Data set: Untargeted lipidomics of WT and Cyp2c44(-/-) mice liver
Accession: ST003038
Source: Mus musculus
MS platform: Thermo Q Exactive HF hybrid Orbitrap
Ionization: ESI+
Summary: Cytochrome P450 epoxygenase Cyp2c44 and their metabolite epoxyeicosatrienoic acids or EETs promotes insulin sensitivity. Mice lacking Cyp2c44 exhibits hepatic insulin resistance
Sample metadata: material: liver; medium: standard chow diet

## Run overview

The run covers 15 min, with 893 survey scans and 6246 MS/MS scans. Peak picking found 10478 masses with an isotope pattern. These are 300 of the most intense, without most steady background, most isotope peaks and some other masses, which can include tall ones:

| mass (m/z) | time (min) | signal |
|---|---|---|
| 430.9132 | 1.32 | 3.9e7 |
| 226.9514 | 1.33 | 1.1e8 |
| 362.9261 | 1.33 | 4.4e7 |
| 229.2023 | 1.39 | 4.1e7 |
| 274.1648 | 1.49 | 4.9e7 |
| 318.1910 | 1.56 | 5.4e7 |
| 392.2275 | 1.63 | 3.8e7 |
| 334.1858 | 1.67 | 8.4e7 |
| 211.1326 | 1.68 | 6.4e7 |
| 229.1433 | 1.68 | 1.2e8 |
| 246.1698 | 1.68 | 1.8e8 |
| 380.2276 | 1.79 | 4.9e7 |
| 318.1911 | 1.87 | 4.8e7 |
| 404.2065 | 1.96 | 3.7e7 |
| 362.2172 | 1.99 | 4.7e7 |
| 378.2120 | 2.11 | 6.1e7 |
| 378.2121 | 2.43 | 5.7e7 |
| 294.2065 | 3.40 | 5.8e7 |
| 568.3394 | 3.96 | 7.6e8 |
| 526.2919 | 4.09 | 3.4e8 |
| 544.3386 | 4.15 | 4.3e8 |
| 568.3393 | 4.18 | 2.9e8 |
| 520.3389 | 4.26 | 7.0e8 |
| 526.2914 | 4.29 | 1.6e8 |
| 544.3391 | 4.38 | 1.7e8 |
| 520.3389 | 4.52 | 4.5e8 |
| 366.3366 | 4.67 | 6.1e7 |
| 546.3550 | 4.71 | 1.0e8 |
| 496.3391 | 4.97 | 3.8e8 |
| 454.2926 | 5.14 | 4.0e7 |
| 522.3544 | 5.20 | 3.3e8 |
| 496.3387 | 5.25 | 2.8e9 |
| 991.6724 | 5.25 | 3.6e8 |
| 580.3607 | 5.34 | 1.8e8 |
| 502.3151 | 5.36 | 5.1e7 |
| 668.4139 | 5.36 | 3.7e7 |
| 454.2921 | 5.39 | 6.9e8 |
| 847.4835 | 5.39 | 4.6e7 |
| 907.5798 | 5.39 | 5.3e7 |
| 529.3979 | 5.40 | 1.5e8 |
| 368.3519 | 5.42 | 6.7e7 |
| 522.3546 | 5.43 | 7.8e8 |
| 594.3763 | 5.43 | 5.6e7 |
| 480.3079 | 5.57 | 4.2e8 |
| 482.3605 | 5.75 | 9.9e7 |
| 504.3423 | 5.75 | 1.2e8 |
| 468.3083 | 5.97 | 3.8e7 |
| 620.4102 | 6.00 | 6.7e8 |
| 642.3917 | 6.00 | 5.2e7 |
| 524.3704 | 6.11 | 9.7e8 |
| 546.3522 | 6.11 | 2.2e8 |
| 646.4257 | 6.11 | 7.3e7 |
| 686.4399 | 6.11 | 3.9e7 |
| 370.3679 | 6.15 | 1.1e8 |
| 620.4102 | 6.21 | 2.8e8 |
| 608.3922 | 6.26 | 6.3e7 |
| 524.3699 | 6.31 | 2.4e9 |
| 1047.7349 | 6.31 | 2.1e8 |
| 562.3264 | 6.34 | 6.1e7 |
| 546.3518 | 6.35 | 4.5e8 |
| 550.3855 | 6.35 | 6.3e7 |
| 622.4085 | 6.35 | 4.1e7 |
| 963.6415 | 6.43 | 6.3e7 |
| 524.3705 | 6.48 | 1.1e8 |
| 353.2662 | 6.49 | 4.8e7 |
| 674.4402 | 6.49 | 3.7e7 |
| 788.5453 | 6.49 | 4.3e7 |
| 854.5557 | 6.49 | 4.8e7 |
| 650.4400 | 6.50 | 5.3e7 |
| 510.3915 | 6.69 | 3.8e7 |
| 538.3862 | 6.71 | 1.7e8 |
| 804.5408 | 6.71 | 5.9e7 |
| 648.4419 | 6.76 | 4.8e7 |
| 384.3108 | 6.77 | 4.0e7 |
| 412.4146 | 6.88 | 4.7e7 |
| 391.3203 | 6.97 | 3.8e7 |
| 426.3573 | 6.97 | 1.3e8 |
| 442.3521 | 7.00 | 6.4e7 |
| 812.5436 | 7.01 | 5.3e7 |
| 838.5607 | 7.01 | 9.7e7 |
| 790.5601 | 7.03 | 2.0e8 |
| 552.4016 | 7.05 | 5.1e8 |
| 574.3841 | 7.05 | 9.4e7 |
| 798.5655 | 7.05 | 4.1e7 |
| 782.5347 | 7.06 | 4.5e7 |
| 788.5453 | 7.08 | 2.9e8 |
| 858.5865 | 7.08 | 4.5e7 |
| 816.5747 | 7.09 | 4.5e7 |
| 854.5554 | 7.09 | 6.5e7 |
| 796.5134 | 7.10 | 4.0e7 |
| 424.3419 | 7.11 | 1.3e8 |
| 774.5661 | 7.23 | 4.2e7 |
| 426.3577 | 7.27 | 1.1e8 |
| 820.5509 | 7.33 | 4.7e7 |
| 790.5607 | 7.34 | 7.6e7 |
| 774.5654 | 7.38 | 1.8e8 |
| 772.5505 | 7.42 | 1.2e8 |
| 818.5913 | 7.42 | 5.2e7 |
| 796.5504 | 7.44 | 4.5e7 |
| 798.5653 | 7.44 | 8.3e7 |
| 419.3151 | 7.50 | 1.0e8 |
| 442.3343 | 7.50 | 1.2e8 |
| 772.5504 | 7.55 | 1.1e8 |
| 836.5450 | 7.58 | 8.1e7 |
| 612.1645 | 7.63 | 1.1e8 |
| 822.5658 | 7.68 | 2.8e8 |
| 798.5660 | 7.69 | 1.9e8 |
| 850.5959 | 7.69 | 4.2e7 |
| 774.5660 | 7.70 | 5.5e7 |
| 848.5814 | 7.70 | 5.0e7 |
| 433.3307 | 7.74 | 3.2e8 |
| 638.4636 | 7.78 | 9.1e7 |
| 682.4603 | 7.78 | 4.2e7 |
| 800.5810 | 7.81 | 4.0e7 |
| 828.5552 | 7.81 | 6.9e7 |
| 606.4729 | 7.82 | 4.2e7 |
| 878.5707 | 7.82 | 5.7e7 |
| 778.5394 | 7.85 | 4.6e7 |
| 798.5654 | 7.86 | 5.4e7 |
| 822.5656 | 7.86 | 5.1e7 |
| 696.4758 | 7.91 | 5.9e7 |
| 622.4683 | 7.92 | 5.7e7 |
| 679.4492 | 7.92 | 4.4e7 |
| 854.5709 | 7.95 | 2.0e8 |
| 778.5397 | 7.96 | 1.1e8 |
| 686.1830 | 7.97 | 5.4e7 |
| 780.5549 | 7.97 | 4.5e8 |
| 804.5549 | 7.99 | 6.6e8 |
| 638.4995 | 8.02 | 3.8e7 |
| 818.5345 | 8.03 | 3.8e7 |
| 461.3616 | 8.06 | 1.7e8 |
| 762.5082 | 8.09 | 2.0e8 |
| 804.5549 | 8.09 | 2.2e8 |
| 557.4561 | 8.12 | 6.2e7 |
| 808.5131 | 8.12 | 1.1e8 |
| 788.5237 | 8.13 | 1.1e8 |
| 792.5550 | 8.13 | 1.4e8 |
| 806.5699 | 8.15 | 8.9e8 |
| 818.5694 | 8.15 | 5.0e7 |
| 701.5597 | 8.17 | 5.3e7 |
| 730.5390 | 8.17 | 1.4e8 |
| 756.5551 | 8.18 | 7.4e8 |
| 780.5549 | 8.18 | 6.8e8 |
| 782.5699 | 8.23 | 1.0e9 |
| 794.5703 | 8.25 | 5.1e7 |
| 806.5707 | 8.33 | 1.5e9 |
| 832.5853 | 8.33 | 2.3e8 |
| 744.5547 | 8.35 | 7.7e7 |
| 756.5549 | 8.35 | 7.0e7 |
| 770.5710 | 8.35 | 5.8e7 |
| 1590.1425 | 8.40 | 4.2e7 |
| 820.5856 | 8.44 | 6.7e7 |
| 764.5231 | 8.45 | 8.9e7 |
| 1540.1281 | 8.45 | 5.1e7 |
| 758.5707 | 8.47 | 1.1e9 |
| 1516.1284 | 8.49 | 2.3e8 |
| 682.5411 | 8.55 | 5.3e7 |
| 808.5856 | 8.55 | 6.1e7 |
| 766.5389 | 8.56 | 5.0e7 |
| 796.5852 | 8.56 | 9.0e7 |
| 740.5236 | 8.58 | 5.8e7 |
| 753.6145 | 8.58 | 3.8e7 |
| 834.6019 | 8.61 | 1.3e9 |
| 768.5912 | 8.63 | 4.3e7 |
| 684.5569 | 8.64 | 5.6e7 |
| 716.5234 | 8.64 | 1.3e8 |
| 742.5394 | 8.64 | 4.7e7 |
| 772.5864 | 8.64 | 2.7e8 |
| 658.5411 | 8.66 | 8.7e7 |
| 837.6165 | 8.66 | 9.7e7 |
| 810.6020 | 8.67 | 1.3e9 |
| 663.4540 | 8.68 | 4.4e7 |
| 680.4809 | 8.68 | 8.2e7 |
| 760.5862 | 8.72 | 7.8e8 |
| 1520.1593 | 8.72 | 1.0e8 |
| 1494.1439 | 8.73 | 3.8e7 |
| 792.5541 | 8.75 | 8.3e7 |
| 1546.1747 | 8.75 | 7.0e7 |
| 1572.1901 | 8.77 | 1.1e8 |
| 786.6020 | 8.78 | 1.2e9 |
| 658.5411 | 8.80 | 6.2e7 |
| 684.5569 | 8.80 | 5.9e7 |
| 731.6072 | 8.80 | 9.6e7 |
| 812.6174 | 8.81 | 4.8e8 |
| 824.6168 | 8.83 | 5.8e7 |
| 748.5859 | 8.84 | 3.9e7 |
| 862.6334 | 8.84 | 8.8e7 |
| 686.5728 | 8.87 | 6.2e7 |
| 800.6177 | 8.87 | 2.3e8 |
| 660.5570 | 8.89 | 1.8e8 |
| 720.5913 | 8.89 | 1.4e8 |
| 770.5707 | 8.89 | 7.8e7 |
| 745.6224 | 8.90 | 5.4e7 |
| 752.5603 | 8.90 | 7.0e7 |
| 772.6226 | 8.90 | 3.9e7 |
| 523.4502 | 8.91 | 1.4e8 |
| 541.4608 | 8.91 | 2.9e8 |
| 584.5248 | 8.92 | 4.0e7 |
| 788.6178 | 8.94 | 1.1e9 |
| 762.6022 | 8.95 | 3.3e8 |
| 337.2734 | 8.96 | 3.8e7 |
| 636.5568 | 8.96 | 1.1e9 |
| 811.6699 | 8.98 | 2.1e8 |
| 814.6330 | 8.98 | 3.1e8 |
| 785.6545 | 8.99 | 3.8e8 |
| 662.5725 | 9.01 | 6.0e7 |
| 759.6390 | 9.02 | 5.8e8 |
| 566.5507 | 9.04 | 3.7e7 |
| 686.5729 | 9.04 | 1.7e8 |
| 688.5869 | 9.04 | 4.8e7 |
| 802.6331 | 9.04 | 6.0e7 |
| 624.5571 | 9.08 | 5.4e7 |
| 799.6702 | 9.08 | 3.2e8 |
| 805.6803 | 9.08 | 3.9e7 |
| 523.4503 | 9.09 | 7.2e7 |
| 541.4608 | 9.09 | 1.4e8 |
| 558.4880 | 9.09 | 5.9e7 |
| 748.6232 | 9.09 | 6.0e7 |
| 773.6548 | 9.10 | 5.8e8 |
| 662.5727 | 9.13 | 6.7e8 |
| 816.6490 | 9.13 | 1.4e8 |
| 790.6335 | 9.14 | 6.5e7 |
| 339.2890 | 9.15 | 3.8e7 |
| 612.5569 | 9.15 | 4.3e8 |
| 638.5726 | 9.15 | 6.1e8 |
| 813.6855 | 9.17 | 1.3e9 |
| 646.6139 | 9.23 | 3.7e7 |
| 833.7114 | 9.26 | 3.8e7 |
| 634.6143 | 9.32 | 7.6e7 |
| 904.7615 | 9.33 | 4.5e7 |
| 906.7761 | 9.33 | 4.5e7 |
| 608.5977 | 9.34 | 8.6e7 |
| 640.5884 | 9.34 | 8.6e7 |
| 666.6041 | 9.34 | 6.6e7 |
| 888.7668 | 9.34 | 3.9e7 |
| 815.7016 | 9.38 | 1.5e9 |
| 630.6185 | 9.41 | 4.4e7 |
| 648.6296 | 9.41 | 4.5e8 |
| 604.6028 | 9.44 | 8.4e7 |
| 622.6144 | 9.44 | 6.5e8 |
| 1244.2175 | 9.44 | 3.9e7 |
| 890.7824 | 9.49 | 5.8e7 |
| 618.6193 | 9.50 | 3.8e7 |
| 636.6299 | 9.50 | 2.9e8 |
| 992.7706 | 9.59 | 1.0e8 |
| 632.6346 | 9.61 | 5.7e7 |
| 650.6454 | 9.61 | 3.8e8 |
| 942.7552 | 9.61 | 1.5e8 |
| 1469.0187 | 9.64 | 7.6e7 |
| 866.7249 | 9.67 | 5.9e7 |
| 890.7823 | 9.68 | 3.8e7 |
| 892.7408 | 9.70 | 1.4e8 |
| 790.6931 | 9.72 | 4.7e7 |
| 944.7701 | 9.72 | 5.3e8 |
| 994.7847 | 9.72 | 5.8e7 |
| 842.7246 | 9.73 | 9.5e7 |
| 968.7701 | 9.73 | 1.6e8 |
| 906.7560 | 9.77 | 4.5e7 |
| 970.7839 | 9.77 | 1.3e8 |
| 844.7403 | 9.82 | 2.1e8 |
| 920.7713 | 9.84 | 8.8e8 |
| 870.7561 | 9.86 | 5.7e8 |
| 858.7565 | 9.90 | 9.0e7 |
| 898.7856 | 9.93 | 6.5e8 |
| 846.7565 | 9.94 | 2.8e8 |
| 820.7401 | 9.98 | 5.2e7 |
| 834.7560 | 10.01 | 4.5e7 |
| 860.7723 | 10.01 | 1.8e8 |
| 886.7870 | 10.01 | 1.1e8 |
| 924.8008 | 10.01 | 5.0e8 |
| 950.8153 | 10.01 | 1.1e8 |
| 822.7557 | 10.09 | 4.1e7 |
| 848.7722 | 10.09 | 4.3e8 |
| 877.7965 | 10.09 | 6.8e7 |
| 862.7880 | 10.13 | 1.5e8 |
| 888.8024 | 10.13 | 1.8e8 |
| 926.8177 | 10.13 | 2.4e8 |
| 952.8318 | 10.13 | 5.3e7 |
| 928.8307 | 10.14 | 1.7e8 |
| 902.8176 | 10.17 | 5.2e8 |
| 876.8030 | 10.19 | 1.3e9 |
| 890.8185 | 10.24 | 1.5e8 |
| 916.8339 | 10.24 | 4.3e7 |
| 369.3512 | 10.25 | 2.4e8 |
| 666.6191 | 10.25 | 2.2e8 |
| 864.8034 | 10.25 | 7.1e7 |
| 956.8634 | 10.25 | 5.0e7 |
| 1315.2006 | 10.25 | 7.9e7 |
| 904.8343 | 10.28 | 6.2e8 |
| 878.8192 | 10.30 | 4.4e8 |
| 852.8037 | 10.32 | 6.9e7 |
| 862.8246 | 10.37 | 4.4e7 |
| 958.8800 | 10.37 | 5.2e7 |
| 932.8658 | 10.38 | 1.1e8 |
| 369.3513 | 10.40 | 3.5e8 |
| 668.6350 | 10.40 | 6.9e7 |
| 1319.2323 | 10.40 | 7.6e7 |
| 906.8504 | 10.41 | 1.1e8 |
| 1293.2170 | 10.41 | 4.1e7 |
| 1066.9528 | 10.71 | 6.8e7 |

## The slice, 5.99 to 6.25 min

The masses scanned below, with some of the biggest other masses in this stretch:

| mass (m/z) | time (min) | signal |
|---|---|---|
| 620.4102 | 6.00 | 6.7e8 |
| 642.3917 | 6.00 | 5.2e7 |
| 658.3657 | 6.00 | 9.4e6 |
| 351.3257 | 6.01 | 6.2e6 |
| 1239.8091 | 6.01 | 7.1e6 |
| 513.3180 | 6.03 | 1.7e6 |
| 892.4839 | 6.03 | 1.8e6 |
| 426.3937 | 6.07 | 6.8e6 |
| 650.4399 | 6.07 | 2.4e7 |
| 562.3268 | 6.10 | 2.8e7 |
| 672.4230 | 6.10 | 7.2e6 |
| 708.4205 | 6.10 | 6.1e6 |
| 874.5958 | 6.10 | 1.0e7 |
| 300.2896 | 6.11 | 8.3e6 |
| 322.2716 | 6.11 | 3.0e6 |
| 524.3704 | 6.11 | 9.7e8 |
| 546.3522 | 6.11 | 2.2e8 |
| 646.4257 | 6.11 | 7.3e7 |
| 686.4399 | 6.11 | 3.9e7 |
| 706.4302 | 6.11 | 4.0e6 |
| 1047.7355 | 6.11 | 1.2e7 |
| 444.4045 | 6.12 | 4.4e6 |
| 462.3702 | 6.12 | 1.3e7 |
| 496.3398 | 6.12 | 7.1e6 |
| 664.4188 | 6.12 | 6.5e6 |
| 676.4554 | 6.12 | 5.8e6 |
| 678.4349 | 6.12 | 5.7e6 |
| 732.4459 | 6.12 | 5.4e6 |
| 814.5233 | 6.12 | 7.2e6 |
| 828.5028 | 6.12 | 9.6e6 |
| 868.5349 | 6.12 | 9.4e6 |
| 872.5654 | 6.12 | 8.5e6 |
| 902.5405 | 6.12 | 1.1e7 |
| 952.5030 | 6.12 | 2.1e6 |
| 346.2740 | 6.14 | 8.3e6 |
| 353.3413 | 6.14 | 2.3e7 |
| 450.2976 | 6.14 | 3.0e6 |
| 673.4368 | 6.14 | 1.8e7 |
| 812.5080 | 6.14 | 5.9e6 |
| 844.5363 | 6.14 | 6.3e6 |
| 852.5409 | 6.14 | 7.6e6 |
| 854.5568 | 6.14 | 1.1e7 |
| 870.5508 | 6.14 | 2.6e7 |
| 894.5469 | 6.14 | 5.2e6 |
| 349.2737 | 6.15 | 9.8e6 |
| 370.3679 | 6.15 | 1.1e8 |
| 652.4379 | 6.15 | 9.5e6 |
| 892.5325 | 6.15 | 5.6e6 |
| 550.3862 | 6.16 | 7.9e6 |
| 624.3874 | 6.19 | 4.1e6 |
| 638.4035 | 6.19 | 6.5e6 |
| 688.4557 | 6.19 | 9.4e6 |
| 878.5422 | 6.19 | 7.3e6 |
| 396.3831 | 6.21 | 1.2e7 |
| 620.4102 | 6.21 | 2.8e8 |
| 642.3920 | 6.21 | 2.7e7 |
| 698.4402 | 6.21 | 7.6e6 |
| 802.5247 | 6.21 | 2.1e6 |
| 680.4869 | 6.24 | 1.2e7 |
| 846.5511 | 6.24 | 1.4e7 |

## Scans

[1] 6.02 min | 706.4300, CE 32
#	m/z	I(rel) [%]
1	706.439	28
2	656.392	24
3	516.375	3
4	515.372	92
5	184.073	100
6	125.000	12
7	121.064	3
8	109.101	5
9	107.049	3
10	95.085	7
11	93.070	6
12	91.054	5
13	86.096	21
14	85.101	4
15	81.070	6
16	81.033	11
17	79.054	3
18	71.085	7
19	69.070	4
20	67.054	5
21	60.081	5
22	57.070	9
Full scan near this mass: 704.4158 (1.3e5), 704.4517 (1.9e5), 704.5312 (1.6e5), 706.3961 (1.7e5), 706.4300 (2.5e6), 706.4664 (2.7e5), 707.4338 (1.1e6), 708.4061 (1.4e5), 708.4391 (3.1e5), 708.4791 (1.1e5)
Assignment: Small ions: 95.085 C7H11+, 93.070 C7H9+, 86.096 C5H12N+, 81.070 C6H9+, 71.085 C5H11+, 60.081 C3H10N+, 57.070 C4H9+. Formula candidates: C35H65NO11P+ 0.30. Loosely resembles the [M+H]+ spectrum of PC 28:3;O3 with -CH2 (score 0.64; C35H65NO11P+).

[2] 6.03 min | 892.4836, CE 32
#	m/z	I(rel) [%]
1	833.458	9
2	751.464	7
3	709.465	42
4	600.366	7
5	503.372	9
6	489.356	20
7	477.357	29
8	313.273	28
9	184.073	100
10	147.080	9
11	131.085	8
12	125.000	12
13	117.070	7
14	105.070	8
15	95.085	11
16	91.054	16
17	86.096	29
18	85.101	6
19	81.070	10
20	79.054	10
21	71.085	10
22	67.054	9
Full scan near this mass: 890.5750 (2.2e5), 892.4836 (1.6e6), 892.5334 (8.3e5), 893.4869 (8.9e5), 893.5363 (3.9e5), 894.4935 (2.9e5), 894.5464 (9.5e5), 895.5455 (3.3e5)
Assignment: Small ions: 131.085 C10H11+, 117.070 C9H9+, 105.070 C8H9+, 95.085 C7H11+, 91.054 C7H7+, 86.096 C5H12N+, 85.101 C6H13+, 81.070 C6H9+, 79.054 C6H7+, 71.085 C5H11+, 67.054 C5H7+.

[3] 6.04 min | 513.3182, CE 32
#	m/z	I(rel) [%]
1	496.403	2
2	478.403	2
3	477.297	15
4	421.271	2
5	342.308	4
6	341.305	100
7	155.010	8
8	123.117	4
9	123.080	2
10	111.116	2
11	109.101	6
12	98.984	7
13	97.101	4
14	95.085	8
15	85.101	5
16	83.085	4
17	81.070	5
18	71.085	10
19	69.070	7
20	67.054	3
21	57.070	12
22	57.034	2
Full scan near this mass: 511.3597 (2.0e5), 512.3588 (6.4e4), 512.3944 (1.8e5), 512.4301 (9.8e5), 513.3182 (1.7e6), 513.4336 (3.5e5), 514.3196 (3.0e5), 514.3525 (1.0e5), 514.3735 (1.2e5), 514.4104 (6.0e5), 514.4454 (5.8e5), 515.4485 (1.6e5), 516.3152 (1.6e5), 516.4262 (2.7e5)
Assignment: Probably LPG 18:0, C24H49O9P, as [M+H]+.
Annotated peaks: 57.070 C4H9+ | 69.070 C5H9+ | 71.085 C5H11+ | 81.070 C6H9+ | 83.085 C6H11+ | 85.101 C6H13+ | 95.085 C7H11+ | 98.984 H4O4P+ | 109.101 C8H13+ | 155.010 C3H8O5P+ | 341.305 C21H41O3+ | 477.297 C24H46O7P+ (loss of 2 H2O)

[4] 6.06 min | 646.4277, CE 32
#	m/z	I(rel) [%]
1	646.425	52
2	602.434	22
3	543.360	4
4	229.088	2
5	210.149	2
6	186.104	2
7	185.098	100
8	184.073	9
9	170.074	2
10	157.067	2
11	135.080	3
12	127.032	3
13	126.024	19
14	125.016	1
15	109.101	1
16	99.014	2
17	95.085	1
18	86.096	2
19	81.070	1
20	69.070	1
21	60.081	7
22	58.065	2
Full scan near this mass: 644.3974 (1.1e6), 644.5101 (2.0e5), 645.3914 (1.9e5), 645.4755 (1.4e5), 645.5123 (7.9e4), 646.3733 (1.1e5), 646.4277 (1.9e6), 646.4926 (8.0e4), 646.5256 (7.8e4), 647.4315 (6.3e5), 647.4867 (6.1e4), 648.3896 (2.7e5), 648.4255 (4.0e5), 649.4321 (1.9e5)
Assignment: Losses from the precursor: CO2 to 602.434. Small ions: 60.081 C3H10N+.

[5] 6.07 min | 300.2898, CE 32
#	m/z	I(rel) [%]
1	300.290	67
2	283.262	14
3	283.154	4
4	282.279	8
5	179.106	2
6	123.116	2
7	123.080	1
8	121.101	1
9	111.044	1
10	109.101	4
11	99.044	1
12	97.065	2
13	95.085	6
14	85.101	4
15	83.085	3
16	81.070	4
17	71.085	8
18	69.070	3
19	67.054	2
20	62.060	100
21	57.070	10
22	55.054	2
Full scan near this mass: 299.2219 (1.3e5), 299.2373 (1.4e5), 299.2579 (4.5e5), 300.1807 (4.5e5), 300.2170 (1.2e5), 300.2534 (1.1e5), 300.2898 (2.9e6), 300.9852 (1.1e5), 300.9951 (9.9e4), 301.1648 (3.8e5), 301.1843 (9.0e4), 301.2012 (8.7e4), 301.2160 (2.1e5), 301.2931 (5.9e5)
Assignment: [M+H]+ of Palmitoylethanolamide (C18H37NO2); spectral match. CCCCCCCCCCCCCCCC(=O)NCCO Chain isomers are possible. Belongs to Organic acids and derivatives / Carboximidic acids and derivatives.
Annotated peaks: 55.054 C4H7+ | 57.070 C4H9+ | 62.060 C2H8NO+ | 67.054 C5H7+ | 69.070 C5H9+ | 71.085 C5H11+ | 81.070 C6H9+ | 83.085 C6H11+ | 85.101 C6H13+ | 95.085 C7H11+ | 109.101 C8H13+ | 282.279 C18H36NO+ (loss of H2O) | 283.262 C18H35O2+ (loss of NH3) | 300.290 precursor

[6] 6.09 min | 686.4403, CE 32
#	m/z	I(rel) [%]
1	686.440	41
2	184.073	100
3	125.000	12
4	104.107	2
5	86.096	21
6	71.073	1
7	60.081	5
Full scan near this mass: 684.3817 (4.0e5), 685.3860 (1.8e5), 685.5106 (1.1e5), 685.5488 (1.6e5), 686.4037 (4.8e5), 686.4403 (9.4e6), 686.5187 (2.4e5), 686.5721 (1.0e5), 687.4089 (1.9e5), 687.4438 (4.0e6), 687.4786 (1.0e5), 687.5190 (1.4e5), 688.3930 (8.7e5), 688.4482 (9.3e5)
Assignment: Tentative composition C36H65NO9P+. Class: Glycerophospholipids.
Annotated peaks: 60.081 C3H10N+ | 86.096 C5H12N+ | 125.000 C2H6O4P+ | 184.073 C5H15NO4P+ | 686.440 precursor

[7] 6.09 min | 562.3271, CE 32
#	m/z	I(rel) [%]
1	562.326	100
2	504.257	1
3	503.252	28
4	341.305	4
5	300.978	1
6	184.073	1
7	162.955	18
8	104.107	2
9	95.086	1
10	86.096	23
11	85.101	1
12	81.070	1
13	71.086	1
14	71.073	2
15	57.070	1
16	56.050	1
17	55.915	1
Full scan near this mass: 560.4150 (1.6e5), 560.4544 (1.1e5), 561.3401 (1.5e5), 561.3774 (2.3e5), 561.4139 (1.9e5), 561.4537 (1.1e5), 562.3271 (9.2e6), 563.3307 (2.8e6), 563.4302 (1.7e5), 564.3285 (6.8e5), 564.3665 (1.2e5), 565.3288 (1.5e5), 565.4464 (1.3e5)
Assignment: Probably LPC 18:0, C26H54NO7P, as [M+K]+.
Annotated peaks: 57.070 C4H9+ | 86.096 C5H12N+ | 104.107 C5H14NO+ | 162.955 C2H5KO4P+ | 341.305 C21H41O3+ | 503.252 C23H45KO7P+ (loss of C3H9N) | 562.326 precursor

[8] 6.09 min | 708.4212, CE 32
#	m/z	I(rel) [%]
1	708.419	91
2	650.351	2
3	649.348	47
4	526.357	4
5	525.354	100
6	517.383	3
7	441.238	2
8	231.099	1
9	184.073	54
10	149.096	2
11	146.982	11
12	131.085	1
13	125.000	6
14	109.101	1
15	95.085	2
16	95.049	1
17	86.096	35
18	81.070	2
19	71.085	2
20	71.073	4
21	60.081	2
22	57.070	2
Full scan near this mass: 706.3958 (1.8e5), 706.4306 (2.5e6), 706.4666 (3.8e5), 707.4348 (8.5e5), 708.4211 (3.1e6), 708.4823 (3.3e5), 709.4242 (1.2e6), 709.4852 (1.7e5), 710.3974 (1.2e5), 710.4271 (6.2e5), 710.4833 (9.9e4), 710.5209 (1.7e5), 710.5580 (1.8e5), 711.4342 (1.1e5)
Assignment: Tentative composition C36H64NNaO9P+.
Possible structures for C36H64NO9P [M+Na]+ (probability): CCCCCCCCCCCCCCCC(=O)OCC(COP(=O)([O-])OCC[N+](C)(C)C)OC(=O)CCCCCOc1ccccc1 (in silico): 0.13 | something else: 0.87
Annotated peaks: 86.096 C5H12N+ | 146.982 C2H5NaO4P+ | 649.348 C33H55NaO9P+ (loss of C3H9N) | 708.419 precursor

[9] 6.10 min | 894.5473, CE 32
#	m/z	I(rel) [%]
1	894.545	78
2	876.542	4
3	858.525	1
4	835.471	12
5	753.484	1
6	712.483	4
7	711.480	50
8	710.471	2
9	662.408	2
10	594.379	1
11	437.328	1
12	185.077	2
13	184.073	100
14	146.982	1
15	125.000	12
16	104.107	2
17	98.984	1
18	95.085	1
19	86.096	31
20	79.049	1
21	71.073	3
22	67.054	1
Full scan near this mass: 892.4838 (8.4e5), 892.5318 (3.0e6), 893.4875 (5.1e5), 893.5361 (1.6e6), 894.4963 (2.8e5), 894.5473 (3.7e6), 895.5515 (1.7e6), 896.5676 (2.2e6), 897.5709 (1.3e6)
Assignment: Losses from the precursor: C3H9N to 835.471. Small ions: 86.096 C5H12N+.

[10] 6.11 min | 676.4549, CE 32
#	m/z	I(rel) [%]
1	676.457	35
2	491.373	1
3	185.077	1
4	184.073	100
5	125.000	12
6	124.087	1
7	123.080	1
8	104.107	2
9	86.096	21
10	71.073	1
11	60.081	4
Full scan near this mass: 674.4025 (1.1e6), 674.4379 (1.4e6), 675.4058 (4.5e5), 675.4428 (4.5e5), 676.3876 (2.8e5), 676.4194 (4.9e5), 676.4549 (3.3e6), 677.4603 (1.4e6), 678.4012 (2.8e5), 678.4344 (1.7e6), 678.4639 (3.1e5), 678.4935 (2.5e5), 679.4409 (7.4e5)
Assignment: Tentative composition C35H67NO9P+.
Annotated peaks: 60.081 C3H10N+ | 86.096 C5H12N+ | 125.000 C2H6O4P+ | 184.073 C5H15NO4P+ | 676.457 precursor

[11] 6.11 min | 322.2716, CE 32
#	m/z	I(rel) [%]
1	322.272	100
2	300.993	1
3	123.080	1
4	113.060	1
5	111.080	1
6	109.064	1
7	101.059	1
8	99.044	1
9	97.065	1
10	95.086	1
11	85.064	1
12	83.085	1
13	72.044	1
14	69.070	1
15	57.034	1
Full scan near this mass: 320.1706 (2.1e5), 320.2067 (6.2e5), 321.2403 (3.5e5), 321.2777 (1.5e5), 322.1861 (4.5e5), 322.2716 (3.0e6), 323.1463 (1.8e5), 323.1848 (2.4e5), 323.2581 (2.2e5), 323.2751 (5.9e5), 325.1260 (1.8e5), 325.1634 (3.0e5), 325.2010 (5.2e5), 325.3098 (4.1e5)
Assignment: Comes out with scan 5, and the two masses fit one molecule, C18H37NO2, as [M+H]+ there and [M+Na]+ here. Likely Palmitoylethanolamide, CCCCCCCCCCCCCCCC(=O)NCCO or a close isomer (C18H37NO2, [M+Na]+). Class: Organonitrogen compounds. Another ion of the same compound would help confirm this.
Annotated peaks: 57.034 C3H5O+ | 69.070 C5H9+ | 72.044 C3H6NO+ | 83.085 C6H11+ | 85.064 C5H9O+ | 95.086 C7H11+ | 97.065 C6H9O+ | 99.044 C5H7O2+ | 101.059 C5H9O2+ | 109.064 C7H9O+ | 111.080 C7H11O+ | 113.060 C6H9O2+ | 322.272 precursor

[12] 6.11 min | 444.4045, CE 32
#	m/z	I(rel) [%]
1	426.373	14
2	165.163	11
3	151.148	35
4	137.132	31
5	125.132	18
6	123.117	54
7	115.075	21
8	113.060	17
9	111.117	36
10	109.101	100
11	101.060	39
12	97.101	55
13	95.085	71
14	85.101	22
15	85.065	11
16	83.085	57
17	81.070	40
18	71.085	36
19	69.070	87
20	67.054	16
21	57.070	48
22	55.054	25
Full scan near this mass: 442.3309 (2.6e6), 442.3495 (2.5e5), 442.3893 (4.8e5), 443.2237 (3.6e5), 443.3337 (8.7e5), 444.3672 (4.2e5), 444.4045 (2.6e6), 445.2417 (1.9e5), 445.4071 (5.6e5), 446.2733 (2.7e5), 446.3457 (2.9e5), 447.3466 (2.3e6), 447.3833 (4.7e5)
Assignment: Likely formula C26H50O4 ([M+NH4]+, ion C26H54NO4+).
Annotated peaks: 55.054 C4H7+ | 57.070 C4H9+ | 67.054 C5H7+ | 69.070 C5H9+ | 71.085 C5H11+ | 81.070 C6H9+ | 83.085 C6H11+ | 85.065 C5H9O+ | 85.101 C6H13+ | 95.085 C7H11+ | 97.101 C7H13+ | 101.060 C5H9O2+ | 109.101 C8H13+ | 111.117 C8H15+ | 113.060 C6H9O2+ | 115.075 C6H11O2+ | 125.132 C9H17+ | 137.132 C10H17+ | 151.148 C11H19+ | 165.163 C12H21+

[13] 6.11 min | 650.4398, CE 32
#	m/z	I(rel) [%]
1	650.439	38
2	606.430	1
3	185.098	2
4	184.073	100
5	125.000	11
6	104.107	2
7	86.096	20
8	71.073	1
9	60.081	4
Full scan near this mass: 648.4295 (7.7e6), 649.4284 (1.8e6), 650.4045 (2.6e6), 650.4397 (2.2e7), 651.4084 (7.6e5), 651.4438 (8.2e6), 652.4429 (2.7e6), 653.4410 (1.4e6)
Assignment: Probably PC 25:1;O, C33H65NO9P, as [M]+.
Annotated peaks: 60.081 C3H10N+ | 86.096 C5H12N+ | 125.000 C2H6O4P+ | 184.073 C5H15NO4P+ | 650.439 precursor

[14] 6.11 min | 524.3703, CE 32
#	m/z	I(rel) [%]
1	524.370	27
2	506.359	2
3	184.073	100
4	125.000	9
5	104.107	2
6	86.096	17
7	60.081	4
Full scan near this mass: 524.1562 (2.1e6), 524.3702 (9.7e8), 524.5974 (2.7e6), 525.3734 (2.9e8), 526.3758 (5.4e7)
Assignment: Elutes with scan 7, and the two masses fit one molecule, C26H54NO7P, as [M+K]+ there and [M+H]+ here. LPC 18:0, C26H54NO7P, [M+H]+; lysophosphatidylcholine by its class-specific fragments.
Annotated peaks: 86.096 C5H12N+ | 125.000 C2H6O4P+ | 184.073 C5H15NO4P+ | 524.370 precursor

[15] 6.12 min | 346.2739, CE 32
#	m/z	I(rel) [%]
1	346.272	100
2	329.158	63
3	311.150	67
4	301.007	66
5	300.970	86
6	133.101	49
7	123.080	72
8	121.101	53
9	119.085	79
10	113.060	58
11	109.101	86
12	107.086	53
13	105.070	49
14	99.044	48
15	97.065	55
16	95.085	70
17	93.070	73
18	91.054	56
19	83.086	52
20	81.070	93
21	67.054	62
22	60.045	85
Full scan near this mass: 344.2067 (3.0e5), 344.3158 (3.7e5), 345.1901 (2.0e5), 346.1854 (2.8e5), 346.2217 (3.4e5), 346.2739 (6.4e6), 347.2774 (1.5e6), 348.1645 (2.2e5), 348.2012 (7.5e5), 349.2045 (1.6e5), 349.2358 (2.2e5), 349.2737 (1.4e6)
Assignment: Tentative composition C22H36NO2+.
Annotated peaks: 60.045 C2H6NO+ | 67.054 C5H7+ | 81.070 C6H9+ | 83.086 C6H11+ | 91.054 C7H7+ | 93.070 C7H9+ | 95.085 C7H11+ | 97.065 C6H9O+ | 99.044 C5H7O2+ | 105.070 C8H9+ | 107.086 C8H11+ | 109.101 C8H13+ | 113.060 C6H9O2+ | 119.085 C9H11+ | 133.101 C10H13+ | 346.272 precursor

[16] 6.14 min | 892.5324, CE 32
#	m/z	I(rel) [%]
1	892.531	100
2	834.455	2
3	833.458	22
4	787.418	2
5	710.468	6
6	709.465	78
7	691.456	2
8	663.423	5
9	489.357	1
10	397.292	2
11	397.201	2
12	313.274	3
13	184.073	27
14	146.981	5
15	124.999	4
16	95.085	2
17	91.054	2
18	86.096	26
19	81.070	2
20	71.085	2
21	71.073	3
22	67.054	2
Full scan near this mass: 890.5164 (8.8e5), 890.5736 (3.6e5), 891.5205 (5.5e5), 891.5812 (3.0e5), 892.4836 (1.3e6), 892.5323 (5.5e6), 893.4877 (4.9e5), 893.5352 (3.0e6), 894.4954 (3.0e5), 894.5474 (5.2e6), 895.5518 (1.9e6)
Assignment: Probably PC 38:6;O4, C46H80NO12P, as [M+Na]+.
Annotated peaks: 86.096 C5H12N+ | 146.981 C2H5NaO4P+ | 833.458 C43H71NaO12P+ (loss of C3H9N) | 892.531 precursor

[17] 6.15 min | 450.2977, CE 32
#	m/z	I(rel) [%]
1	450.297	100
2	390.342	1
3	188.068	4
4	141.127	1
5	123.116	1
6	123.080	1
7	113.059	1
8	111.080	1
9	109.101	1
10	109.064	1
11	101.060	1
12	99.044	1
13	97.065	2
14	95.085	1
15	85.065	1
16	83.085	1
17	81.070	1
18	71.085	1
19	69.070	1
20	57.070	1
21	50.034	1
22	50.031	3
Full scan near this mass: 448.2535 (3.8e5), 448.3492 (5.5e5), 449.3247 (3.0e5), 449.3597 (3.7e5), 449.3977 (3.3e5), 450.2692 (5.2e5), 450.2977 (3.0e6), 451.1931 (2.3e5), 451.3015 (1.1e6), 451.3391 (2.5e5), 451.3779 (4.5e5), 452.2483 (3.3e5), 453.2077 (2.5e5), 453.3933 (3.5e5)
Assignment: Small ions: 109.101 C8H13+, 95.085 C7H11+, 83.085 C6H11+, 81.070 C6H9+, 71.085 C5H11+, 69.070 C5H9+, 57.070 C4H9+.

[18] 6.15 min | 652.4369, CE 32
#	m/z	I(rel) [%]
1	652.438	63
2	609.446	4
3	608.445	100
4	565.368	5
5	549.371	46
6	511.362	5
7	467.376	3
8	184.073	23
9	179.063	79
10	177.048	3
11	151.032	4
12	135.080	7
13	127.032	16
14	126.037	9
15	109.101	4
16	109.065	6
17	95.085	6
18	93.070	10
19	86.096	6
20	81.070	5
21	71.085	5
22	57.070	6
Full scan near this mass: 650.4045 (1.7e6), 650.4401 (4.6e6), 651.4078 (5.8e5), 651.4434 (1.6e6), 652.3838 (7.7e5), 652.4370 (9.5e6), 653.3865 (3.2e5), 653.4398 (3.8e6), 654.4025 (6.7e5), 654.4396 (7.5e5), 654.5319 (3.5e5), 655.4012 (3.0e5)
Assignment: Tentative composition C33H65NO9P+. The selected precursor is its M+2 isotope peak.

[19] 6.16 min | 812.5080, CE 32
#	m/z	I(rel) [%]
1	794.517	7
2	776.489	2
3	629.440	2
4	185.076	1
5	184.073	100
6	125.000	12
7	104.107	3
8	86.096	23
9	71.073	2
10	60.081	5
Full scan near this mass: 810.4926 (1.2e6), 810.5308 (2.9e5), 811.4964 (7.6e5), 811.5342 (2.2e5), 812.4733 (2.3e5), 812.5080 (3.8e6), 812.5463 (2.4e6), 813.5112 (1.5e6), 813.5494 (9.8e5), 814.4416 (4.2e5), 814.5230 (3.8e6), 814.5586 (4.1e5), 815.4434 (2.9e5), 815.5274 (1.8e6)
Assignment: Tentative composition C41H76NNaO11P+. This scan alone may not settle the call.
Annotated peaks: 60.081 C3H10N+ | 86.096 C5H12N+

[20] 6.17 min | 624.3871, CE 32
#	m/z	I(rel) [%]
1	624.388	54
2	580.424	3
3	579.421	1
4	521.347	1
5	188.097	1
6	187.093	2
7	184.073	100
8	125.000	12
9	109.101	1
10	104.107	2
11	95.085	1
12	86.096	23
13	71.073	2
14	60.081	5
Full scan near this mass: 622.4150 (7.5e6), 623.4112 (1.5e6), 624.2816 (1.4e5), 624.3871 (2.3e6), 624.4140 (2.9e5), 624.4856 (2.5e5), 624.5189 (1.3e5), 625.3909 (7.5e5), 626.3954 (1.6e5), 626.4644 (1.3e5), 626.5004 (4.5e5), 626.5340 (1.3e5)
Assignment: A weak lead: PC 22:1;O2, C30H58NO10P, [M+H]+.
Annotated peaks: 60.081 C3H10N+ | 86.096 C5H12N+ | 125.000 C2H6O4P+ | 184.073 C5H15NO4P+ | 624.388 precursor

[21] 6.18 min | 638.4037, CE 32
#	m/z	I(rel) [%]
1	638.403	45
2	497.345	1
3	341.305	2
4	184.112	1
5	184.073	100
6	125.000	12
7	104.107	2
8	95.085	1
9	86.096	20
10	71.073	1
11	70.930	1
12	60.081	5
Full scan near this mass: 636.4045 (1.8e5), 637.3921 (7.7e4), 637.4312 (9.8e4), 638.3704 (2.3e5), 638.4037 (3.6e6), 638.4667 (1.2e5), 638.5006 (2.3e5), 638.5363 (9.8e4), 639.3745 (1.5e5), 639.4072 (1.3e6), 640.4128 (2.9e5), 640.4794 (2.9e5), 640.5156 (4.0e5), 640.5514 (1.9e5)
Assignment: A weak lead: PC 23:1;O2, C31H60NO10P, [M+H]+.
Annotated peaks: 60.081 C3H10N+ | 86.096 C5H12N+ | 125.000 C2H6O4P+ | 184.073 C5H15NO4P+ | 638.403 precursor

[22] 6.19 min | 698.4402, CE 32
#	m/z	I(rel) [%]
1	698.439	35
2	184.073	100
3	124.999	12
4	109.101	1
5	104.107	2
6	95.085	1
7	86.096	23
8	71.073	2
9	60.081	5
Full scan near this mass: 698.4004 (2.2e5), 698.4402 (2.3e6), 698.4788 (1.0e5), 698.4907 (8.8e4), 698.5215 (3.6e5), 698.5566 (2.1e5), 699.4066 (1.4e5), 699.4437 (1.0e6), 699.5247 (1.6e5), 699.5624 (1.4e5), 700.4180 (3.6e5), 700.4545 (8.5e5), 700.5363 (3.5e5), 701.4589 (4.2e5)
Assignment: Tentative composition C35H66NNaO9P+. Another ion of the same compound would help confirm this.
Annotated peaks: 60.081 C3H10N+ | 86.096 C5H12N+ | 698.439 precursor

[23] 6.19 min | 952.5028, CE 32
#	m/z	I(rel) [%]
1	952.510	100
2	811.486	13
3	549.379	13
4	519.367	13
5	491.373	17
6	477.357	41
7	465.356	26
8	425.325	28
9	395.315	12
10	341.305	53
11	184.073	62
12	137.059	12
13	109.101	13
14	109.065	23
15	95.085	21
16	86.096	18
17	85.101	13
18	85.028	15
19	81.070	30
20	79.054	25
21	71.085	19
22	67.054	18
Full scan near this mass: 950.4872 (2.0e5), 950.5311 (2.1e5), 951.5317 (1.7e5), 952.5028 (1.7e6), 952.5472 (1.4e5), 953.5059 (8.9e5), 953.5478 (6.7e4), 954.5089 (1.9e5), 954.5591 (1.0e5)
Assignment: Losses from the precursor: C2H8NO4P to 811.486. Small ions: 109.101 C8H13+, 95.085 C7H11+, 86.096 C5H12N+, 85.101 C6H13+, 85.028 C4H5O2+, 81.070 C6H9+, 79.054 C6H7+, 71.085 C5H11+, 67.054 C5H7+.

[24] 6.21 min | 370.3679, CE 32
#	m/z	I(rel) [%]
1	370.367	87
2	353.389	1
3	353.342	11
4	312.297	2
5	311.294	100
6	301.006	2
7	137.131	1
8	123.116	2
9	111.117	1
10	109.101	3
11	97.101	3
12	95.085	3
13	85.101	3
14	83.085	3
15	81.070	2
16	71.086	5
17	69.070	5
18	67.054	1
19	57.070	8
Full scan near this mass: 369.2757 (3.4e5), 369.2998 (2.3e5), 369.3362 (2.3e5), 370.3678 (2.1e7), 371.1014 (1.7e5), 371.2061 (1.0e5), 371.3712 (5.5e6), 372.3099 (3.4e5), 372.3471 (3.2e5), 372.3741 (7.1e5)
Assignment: Likely Choline stearate, CCCCCCCCCCCCCCCCCC(=O)OCC[N+](C)(C)C or a close isomer (C23H48NO2, [M]+). Class: Organonitrogen compounds.
Annotated peaks: 57.070 C4H9+ | 69.070 C5H9+ | 71.086 C5H11+ | 311.294 C20H39O2+ (loss of C3H9N) | 353.342 C23H45O2+ (loss of NH3) | 370.367 precursor

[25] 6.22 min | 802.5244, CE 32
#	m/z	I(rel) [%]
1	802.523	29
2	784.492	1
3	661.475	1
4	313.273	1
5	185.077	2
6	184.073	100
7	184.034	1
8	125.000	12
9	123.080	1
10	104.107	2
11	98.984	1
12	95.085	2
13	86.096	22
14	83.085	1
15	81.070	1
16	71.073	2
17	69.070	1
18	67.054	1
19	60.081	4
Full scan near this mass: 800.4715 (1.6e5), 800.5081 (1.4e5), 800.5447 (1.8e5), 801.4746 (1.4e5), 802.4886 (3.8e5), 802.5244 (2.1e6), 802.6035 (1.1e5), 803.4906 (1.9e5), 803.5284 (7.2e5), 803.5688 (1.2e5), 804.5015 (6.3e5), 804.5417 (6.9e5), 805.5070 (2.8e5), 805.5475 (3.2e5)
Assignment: Tentative composition C42H77NO11P+.
Annotated peaks: 60.081 C3H10N+ | 86.096 C5H12N+ | 125.000 C2H6O4P+ | 184.073 C5H15NO4P+ | 802.523 precursor

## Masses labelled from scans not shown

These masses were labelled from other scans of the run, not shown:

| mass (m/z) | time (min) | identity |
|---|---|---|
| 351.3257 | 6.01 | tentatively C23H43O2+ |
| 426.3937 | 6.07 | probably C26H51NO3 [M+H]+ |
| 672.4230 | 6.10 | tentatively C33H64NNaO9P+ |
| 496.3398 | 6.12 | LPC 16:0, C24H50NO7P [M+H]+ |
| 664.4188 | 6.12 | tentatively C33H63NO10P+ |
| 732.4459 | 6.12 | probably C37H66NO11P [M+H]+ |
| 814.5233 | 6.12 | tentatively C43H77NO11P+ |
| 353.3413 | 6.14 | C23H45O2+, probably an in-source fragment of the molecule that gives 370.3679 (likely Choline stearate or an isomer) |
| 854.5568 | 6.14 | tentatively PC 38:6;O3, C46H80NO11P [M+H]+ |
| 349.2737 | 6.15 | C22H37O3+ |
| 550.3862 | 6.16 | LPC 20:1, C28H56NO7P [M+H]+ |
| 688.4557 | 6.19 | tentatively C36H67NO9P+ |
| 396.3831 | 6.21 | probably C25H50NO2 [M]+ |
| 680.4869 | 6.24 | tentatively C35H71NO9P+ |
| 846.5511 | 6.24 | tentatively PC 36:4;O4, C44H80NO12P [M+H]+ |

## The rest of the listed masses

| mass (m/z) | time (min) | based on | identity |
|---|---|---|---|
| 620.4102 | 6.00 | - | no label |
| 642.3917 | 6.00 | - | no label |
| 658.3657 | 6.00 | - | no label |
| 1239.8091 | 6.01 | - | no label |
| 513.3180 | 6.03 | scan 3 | likely LPG 18:0, C24H49O9P [M+H]+ |
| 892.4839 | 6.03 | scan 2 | no label |
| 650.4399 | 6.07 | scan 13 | likely PC 25:1;O, C33H65NO9P [M]+ |
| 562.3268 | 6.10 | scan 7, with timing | probably [M+K]+ of the molecule that gives 524.3704 (LPC 18:0) |
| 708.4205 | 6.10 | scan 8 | tentatively C36H64NNaO9P+ |
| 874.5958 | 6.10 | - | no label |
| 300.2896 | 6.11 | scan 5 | putatively Palmitoylethanolamide or an isomer, C18H37NO2 [M+H]+ |
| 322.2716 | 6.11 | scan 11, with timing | probably [M+Na]+ of the molecule that gives 300.2896 (putatively Palmitoylethanolamide or an isomer) |
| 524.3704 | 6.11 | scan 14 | LPC 18:0, C26H54NO7P [M+H]+ |
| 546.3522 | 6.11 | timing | probably [M+Na]+ of the molecule that gives 524.3704 (LPC 18:0) |
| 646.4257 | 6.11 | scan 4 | no label |
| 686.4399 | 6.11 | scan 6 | tentatively C36H65NO9P+ |
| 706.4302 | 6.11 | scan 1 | no label |
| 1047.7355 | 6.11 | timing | probably [2M+H]+ of the molecule that gives 524.3704 (LPC 18:0) |
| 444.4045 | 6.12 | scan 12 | probably C26H50O4 [M+NH4]+ |
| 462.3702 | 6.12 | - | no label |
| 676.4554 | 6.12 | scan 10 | tentatively C35H67NO9P+ |
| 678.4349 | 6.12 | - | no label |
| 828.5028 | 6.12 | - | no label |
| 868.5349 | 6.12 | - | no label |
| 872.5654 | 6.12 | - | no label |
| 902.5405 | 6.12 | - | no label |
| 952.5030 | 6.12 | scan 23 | no label |
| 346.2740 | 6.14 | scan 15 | tentatively C22H36NO2+ |
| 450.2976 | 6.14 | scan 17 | no label |
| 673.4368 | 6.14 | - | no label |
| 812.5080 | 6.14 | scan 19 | tentatively C41H76NNaO11P+ |
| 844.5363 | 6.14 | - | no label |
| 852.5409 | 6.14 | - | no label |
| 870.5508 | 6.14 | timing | probably [M+H]+ of the molecule that gives 892.5325 (likely PC 38:6;O4) |
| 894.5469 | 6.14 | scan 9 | no label |
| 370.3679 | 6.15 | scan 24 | likely Choline stearate or an isomer, C23H48NO2 [M]+ |
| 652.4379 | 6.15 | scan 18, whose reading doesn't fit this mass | no label |
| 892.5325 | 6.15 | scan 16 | likely PC 38:6;O4, C46H80NO12P [M+Na]+ |
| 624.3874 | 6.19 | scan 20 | tentatively PC 22:1;O2, C30H58NO10P [M+H]+ |
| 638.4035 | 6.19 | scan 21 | tentatively PC 23:1;O2, C31H60NO10P [M+H]+ |
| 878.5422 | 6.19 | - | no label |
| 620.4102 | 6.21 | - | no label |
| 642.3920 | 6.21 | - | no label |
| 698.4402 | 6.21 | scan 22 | tentatively C35H66NNaO9P+ |
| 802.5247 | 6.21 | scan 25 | tentatively C42H77NO11P+ |

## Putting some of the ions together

- At 6.11 min, 4 masses probably come from one molecule, LPC 18:0 (C26H54NO7P): 524.3704 [M+H]+, 546.3522 [M+Na]+, 562.3268 [M+K]+ and 1047.7355 [2M+H]+.
- At 6.11 min, 2 masses probably come from one molecule, putatively Palmitoylethanolamide or an isomer (C18H37NO2): 300.2896 [M+H]+ and 322.2716 [M+Na]+.
- At 6.15 min, 2 masses probably come from one molecule, likely Choline stearate or an isomer (C23H48NO2): 370.3679 [M]+ and 353.3413 fragment.
- At 6.15 min, 2 masses probably come from one molecule, likely PC 38:6;O4 (C46H80NO12P): 892.5325 [M+Na]+ and 870.5508 [M+H]+.